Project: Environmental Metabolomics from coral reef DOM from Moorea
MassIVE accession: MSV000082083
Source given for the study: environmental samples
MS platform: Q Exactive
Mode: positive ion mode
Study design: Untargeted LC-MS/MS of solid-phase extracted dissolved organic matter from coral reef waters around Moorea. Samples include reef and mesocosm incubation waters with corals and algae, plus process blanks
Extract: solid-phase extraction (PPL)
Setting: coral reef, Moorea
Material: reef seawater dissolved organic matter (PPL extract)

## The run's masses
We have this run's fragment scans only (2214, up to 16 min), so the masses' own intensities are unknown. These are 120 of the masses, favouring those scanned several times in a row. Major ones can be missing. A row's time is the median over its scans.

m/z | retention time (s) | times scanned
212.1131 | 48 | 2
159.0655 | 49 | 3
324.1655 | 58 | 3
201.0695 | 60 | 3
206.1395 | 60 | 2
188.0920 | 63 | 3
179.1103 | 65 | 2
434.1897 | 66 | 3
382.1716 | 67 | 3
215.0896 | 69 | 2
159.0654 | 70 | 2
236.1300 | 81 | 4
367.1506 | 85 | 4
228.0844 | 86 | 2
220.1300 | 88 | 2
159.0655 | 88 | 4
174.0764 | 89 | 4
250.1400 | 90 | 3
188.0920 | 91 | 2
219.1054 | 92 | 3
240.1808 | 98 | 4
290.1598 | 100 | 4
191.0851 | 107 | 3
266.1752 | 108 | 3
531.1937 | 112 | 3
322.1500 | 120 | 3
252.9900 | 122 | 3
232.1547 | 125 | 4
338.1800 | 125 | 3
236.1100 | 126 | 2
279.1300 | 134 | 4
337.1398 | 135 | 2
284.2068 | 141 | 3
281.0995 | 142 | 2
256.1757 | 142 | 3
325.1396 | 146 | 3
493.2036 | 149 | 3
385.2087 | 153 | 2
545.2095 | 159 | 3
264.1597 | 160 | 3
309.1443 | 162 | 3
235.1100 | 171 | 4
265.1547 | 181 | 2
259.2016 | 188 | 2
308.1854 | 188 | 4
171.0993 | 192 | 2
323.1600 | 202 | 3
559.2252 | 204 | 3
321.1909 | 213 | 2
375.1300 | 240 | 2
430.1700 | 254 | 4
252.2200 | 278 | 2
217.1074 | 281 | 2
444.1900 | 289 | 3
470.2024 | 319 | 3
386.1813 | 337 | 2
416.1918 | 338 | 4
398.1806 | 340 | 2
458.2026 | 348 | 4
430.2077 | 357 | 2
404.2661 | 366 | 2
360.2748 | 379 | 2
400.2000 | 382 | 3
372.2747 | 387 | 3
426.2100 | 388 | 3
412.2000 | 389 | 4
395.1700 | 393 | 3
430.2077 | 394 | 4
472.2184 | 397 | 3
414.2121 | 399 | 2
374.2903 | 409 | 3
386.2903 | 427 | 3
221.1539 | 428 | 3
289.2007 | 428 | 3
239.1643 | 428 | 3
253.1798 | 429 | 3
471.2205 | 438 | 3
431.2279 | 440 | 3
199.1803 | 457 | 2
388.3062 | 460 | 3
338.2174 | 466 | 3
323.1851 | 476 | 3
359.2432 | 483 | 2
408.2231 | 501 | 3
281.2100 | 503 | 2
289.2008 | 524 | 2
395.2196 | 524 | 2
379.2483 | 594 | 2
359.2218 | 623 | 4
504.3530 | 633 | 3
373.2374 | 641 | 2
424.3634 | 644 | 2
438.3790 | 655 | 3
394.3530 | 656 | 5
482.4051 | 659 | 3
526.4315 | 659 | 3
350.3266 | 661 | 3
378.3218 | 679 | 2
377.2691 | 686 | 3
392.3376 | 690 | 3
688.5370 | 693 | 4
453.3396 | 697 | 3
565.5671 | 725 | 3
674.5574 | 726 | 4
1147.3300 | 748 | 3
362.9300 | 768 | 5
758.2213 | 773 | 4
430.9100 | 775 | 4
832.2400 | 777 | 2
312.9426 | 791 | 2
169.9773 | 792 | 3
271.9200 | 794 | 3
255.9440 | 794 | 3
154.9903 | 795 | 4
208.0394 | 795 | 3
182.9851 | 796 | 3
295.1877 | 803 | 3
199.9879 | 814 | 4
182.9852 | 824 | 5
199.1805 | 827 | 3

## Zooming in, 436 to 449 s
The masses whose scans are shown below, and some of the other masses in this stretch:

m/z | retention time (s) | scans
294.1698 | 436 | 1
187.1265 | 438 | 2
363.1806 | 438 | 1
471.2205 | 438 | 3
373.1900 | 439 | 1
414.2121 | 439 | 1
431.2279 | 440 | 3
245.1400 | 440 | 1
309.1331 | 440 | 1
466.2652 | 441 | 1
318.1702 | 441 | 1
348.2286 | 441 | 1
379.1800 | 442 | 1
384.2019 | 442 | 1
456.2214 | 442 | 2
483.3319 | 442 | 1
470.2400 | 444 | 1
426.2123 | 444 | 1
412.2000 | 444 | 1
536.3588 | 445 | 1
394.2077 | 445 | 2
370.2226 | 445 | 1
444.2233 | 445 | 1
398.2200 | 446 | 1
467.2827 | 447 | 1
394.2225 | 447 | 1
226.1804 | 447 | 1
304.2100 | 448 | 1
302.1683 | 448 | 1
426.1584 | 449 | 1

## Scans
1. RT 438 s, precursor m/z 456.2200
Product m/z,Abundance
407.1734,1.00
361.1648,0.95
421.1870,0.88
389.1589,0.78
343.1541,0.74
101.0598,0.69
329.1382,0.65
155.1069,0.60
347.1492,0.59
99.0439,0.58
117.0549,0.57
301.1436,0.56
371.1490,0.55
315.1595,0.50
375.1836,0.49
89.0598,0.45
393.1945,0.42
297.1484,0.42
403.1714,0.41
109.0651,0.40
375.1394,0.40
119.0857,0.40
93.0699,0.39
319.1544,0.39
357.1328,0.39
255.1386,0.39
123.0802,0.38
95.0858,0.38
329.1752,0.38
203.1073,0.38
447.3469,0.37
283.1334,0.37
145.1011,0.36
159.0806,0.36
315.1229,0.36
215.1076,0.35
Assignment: Ion formula probably C20H35NNaO9+. This ion alone may not settle the call.
Peaks:
361.1648 = C20H25O6+
347.1492 = C19H23O6+
329.1382 = C19H21O5+
319.1544 = C18H23O5+
315.1595 = C19H23O4+
315.1229 = C18H19O5+
301.1436 = C18H21O4+
297.1484 = C19H21O3+
283.1334 = C18H19O3+
255.1386 = C17H19O2+
215.1076 = C14H15O2+
203.1073 = C13H15O2+
159.0806 = C11H11O+
155.1069 = C9H15O2+
145.1011 = C11H13+
123.0802 = C8H11O+
119.0857 = C9H11+
117.0549 = C5H9O3+
109.0651 = C7H9O+
101.0598 = C5H9O2+
99.0439 = C5H7O2+
95.0858 = C7H11+
93.0699 = C7H9+
89.0598 = C4H9O2+

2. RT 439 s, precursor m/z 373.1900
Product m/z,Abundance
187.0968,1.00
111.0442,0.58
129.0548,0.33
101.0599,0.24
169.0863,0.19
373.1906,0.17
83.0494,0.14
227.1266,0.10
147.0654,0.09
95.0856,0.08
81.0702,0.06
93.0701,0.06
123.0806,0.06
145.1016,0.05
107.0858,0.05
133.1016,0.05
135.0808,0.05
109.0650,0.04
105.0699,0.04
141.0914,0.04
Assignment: Possibly a dimer of the ion at 187.0968. Low-mass fragments fit 169.0863 C9H13O3+, 147.0654 C6H11O4+, 145.1016 C11H13+, 129.0548 C6H9O3+, 123.0806 C8H11O+, 111.0442 C6H7O2+, 107.0858 C8H11+, 101.0599 C5H9O2+, 95.0856 C7H11+, 93.0701 C7H9+, 83.0494 C5H7O+, 81.0702 C6H9+. Tentative formulas, best first: C16H29N4O4S+, score 0.10. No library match.

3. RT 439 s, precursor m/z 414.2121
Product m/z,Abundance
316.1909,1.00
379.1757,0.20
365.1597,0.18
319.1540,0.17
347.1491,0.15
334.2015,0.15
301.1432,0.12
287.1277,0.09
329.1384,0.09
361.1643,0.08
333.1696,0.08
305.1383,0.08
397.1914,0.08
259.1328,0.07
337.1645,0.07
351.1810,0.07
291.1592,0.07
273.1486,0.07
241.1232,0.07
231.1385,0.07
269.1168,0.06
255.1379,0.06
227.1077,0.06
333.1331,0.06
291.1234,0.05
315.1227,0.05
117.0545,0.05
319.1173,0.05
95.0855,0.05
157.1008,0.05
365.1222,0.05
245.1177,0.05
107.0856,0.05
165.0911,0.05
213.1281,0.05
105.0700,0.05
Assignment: Ion formula probably C20H32NO8+.
Peaks:
379.1757 = C20H27O7+
365.1597 = C19H25O7+
361.1643 = C20H25O6+
351.1810 = C19H27O6+
347.1491 = C19H23O6+
337.1645 = C18H25O6+
334.2015 = C19H28NO4+
333.1696 = C19H25O5+
333.1331 = C18H21O6+
329.1384 = C19H21O5+
319.1540 = C18H23O5+
319.1173 = C17H19O6+
316.1909 = C19H26NO3+
315.1227 = C18H19O5+
305.1383 = C17H21O5+
301.1432 = C18H21O4+
291.1592 = C17H23O4+
287.1277 = C17H19O4+
273.1486 = C17H21O3+
269.1168 = C17H17O3+
255.1379 = C17H19O2+
231.1385 = C15H19O2+
227.1077 = C15H15O2+
213.1281 = C15H17O+
165.0911 = C10H13O2+
157.1008 = C12H13+
117.0545 = C5H9O3+
107.0856 = C8H11+
105.0700 = C8H9+
95.0855 = C7H11+

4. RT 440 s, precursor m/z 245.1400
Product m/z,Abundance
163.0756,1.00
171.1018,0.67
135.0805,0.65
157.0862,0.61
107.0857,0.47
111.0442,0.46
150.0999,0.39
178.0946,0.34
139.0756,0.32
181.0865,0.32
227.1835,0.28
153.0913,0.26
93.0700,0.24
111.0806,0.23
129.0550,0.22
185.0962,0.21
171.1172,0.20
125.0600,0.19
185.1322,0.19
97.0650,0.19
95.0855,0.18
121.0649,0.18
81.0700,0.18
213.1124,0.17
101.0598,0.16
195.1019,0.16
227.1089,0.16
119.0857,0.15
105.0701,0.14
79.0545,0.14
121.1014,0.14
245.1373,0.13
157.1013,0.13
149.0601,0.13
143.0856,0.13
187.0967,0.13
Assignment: Low-mass fragments fit 171.1172 C13H15+, 171.1018 C9H15O3+, 157.0862 C8H13O3+, 153.0913 C9H13O2+, 139.0756 C8H11O2+, 129.0550 C6H9O3+, 125.0600 C7H9O2+, 121.1014 C9H13+, 111.0806 C7H11O+, 111.0442 C6H7O2+, 107.0857 C8H11+, 101.0598 C5H9O2+, 97.0650 C6H9O+, 95.0855 C7H11+, 93.0700 C7H9+, 81.0700 C6H9+, 79.0545 C6H7+. No formula scored well. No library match.

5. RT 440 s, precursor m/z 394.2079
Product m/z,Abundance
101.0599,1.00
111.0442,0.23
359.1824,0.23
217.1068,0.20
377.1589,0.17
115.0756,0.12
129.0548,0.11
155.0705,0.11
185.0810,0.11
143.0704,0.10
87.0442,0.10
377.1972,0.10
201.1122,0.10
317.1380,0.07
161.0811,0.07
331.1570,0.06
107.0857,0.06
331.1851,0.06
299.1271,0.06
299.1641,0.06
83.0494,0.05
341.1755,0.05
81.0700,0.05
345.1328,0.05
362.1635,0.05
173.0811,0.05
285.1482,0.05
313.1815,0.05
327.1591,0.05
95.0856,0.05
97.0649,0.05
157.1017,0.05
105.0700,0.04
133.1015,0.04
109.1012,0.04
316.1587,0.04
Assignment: C17H32NO9+; most likely C17H28O9 as [M+NH4]+. No structure assigned. This scan alone may not settle the call.
Peaks:
217.1068 = C10H17O5+
201.1122 = C10H17O4+
185.0810 = C9H13O4+
173.0811 = C8H13O4+
161.0811 = C7H13O4+
157.1017 = C12H13+
155.0705 = C8H11O3+
143.0704 = C7H11O3+
133.1015 = C10H13+
129.0548 = C6H9O3+
115.0756 = C6H11O2+
111.0442 = C6H7O2+
109.1012 = C8H13+
107.0857 = C8H11+
105.0700 = C8H9+
101.0599 = C5H9O2+
97.0649 = C6H9O+
95.0856 = C7H11+
87.0442 = C4H7O2+
83.0494 = C5H7O+
81.0700 = C6H9+

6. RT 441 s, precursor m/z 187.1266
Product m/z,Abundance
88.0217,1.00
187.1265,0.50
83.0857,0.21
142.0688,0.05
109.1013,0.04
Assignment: [M+H]+ of C9H18N2S, probably 3-cyclohexyl-1,1-dimethylthiourea, CN(C)C(=S)NC1CCCCC1.
Candidates for C9H18N2S [M+H]+, with the chance of each:
75% 3-cyclohexyl-1,1-dimethylthiourea, CN(C)C(=S)NC1CCCCC1
25% none of these
Peaks:
187.1265 = precursor
142.0688 = C7H12NS+
109.1013 = C8H13+
88.0217 = C3H6NS+
83.0857 = C6H11+ (*C1CCCCC1)

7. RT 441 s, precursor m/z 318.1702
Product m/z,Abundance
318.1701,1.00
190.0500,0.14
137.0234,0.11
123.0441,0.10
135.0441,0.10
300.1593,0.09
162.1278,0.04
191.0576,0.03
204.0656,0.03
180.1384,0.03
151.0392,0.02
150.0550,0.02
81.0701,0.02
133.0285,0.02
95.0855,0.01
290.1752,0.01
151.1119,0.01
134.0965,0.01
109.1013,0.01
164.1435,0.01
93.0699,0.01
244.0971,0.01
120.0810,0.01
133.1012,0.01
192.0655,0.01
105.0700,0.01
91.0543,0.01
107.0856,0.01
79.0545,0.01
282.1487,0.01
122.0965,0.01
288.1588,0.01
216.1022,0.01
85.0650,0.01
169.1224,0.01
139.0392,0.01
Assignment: Ion formula C18H24NO4+; adduct and structure open.
Peaks:
318.1701 = precursor
300.1593 = C18H22NO3+
290.1752 = C17H24NO3+
288.1588 = C17H22NO3+
282.1487 = C18H20NO2+
244.0971 = C14H14NO3+
216.1022 = C13H14NO2+
204.0656 = C11H10NO3+
192.0655 = C10H10NO3+
191.0576 = C10H9NO3+•
190.0500 = C10H8NO3+
180.1384 = C11H18NO+
169.1224 = C10H17O2+
164.1435 = C11H18N+
162.1278 = C11H16N+
151.1119 = C10H15O+
151.0392 = C8H7O3+
150.0550 = C8H8NO2+
139.0392 = C7H7O3+
137.0234 = C7H5O3+
135.0441 = C8H7O2+
134.0965 = C9H12N+
133.1012 = C10H13+
133.0285 = C8H5O2+
123.0441 = C7H7O2+
122.0965 = C8H12N+
120.0810 = C8H10N+
109.1013 = C8H13+
107.0856 = C8H11+
105.0700 = C8H9+
95.0855 = C7H11+
93.0699 = C7H9+
91.0543 = C7H7+
85.0650 = C5H9O+
81.0701 = C6H9+
79.0545 = C6H7+

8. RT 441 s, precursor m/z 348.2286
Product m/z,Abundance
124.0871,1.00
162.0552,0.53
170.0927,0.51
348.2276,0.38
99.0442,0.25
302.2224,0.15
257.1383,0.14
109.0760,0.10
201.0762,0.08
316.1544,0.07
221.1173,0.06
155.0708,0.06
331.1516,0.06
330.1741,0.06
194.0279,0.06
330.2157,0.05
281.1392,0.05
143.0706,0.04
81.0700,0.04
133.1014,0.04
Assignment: C19H30N3O3+; most likely C19H29N3O3 as [M+H]+. No structure assigned.
Peaks:
348.2276 = precursor
302.2224 = C18H28N3O+
221.1173 = C13H17O3+
170.0927 = C7H12N3O2+
162.0552 = C9H8NO2+
155.0708 = C8H11O3+
143.0706 = C7H11O3+
133.1014 = C10H13+
124.0871 = C6H10N3+
109.0760 = C6H9N2+
99.0442 = C5H7O2+
81.0700 = C6H9+

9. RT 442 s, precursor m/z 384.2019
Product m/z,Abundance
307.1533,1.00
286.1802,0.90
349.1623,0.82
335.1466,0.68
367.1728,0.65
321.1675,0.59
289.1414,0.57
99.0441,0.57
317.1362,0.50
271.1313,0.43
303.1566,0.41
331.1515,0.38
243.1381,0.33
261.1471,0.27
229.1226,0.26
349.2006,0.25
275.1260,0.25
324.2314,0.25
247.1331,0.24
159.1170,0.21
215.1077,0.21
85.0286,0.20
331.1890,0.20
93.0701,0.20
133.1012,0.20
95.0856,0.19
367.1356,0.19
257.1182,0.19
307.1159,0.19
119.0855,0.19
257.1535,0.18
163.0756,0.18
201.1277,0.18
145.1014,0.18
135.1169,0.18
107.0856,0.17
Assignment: Ion formula C19H30NO7+; adduct and structure open. This scan alone may not settle the call.

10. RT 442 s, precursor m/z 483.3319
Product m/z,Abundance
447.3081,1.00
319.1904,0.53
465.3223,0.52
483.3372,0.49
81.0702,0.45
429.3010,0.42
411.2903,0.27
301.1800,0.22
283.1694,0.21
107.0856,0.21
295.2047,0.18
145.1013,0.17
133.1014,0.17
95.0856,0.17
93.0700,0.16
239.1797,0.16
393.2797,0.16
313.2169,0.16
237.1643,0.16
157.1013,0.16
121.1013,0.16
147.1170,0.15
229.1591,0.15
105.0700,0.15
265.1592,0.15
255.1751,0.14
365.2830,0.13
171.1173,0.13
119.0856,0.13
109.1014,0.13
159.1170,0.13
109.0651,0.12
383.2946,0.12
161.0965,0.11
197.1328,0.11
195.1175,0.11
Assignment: C27H47O7+; most likely C27H46O7 as [M+H]+. No structure assigned. Likely class: Steroids and steroid derivatives.
Peaks:
483.3372 = precursor
465.3223 = C27H45O6+
429.3010 = C27H41O4+
411.2903 = C27H39O3+
393.2797 = C27H37O2+
383.2946 = C26H39O2+
265.1592 = C19H21O+
255.1751 = C18H23O+
239.1797 = C18H23+
237.1643 = C18H21+
229.1591 = C16H21O+
197.1328 = C15H17+
195.1175 = C15H15+
171.1173 = C13H15+
161.0965 = C11H13O+
159.1170 = C12H15+
157.1013 = C12H13+
147.1170 = C11H15+
145.1013 = C11H13+
133.1014 = C10H13+
121.1013 = C9H13+
119.0856 = C9H11+
109.1014 = C8H13+
109.0651 = C7H9O+
107.0856 = C8H11+
105.0700 = C8H9+
95.0856 = C7H11+
93.0700 = C7H9+
81.0702 = C6H9+

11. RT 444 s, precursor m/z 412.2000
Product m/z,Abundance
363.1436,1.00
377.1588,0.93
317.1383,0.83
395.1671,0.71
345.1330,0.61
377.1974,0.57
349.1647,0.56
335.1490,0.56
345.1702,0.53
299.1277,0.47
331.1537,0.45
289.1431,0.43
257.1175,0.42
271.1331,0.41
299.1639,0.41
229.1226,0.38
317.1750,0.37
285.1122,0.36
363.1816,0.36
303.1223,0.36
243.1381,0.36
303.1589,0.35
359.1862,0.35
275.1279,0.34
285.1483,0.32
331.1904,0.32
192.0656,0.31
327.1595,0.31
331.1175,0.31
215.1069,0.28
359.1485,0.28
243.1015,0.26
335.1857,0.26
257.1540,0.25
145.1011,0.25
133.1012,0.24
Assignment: Low-mass fragments fit 145.1011 C11H13+, 133.1012 C10H13+. No formula scored well. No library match.

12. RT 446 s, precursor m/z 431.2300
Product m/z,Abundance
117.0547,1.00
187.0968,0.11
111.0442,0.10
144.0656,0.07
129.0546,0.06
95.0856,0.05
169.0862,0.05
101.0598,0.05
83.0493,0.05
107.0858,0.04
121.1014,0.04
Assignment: Low-mass fragments fit 144.0656 C6H10NO3+, 129.0546 C6H9O3+, 117.0547 C5H9O3+, 111.0442 C6H7O2+. Tentative formulas, best first: C22H31N4O5+, score 0.11. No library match.

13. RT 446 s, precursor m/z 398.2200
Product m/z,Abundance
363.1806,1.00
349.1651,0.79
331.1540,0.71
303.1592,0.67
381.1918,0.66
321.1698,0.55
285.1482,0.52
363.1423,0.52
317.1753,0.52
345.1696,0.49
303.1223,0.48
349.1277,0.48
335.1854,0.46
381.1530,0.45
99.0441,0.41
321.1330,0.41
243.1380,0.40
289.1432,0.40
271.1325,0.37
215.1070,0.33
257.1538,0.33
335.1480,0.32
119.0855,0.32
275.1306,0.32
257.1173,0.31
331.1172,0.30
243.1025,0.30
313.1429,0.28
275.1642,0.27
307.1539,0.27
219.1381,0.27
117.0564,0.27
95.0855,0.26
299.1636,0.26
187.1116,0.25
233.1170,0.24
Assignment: Low-mass fragments fit 119.0855 C9H11+, 99.0441 C5H7O2+, 95.0855 C7H11+. No formula scored well. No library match.

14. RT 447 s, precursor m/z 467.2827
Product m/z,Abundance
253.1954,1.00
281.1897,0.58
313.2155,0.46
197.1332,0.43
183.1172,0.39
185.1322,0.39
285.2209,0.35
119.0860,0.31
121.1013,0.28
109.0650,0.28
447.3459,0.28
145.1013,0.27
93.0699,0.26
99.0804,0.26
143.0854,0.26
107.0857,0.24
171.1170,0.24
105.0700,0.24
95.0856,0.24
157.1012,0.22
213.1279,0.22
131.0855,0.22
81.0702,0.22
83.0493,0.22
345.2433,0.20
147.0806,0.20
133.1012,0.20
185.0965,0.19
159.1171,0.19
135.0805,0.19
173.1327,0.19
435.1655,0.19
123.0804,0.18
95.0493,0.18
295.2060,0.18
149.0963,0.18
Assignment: Low-mass fragments fit 173.1327 C13H17+, 171.1170 C13H15+, 159.1171 C12H15+, 157.1012 C12H13+, 149.0963 C10H13O+, 145.1013 C11H13+, 143.0854 C11H11+, 135.0805 C9H11O+, 133.1012 C10H13+, 131.0855 C10H11+, 123.0804 C8H11O+, 121.1013 C9H13+, 119.0860 C9H11+, 109.0650 C7H9O+, 107.0857 C8H11+, 105.0700 C8H9+, 99.0804 C6H11O+, 95.0856 C7H11+, 95.0493 C6H7O+, 93.0699 C7H9+, 83.0493 C5H7O+, 81.0702 C6H9+. No formula scored well. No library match.

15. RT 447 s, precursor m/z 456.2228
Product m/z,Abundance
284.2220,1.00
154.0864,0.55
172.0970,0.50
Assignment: Ion formula probably C22H34NO9+.
Candidates for C22H33NO9 [M+H]+, with the chance of each:
16% CC(=O)OC(C)C(O)(C(=O)OCC1=CC[N+]2([O-])CCC(OC(=O)C=C(C)C)C12)C(C)(C)O
84% none of these
Peaks:
284.2220 = C16H30NO3+
172.0970 = C8H14NO3+
154.0864 = C8H12NO2+

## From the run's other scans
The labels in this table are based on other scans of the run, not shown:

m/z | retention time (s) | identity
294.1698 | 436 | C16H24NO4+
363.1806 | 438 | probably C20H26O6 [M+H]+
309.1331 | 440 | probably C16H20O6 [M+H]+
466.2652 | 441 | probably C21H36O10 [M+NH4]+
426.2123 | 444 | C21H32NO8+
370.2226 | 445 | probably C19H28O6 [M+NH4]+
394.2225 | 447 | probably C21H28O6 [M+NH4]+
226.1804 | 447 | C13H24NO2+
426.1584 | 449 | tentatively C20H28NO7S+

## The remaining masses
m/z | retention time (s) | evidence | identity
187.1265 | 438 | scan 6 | likely 3-cyclohexyl-1,1-dimethylthiourea, C9H18N2S [M+H]+
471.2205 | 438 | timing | probably [M+Na]+ of the molecule that gives 466.2652 (C21H36O10)
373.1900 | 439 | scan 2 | no label
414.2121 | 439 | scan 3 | tentatively C20H32NO8+
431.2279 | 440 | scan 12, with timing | probably [M+H-H2O]+ of the molecule that gives 466.2652 (C21H36O10)
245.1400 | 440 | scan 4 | no label
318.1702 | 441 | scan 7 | C18H24NO4+
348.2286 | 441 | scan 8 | probably C19H29N3O3 [M+H]+
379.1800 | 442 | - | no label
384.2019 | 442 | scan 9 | probably C19H30NO7+
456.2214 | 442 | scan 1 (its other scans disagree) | tentatively C20H35NNaO9+
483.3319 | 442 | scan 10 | probably C27H46O7 [M+H]+
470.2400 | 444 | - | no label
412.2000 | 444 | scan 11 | no label
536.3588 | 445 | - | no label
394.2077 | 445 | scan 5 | probably C17H28O9 [M+NH4]+
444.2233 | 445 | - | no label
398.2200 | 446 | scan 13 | no label
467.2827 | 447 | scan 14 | no label
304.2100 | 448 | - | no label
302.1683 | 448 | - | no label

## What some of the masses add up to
- At 441 s, 3 masses probably come from one molecule, C21H36O10: 466.2652 [M+NH4]+, 471.2205 [M+Na]+ and 431.2279 [M+H-H2O]+.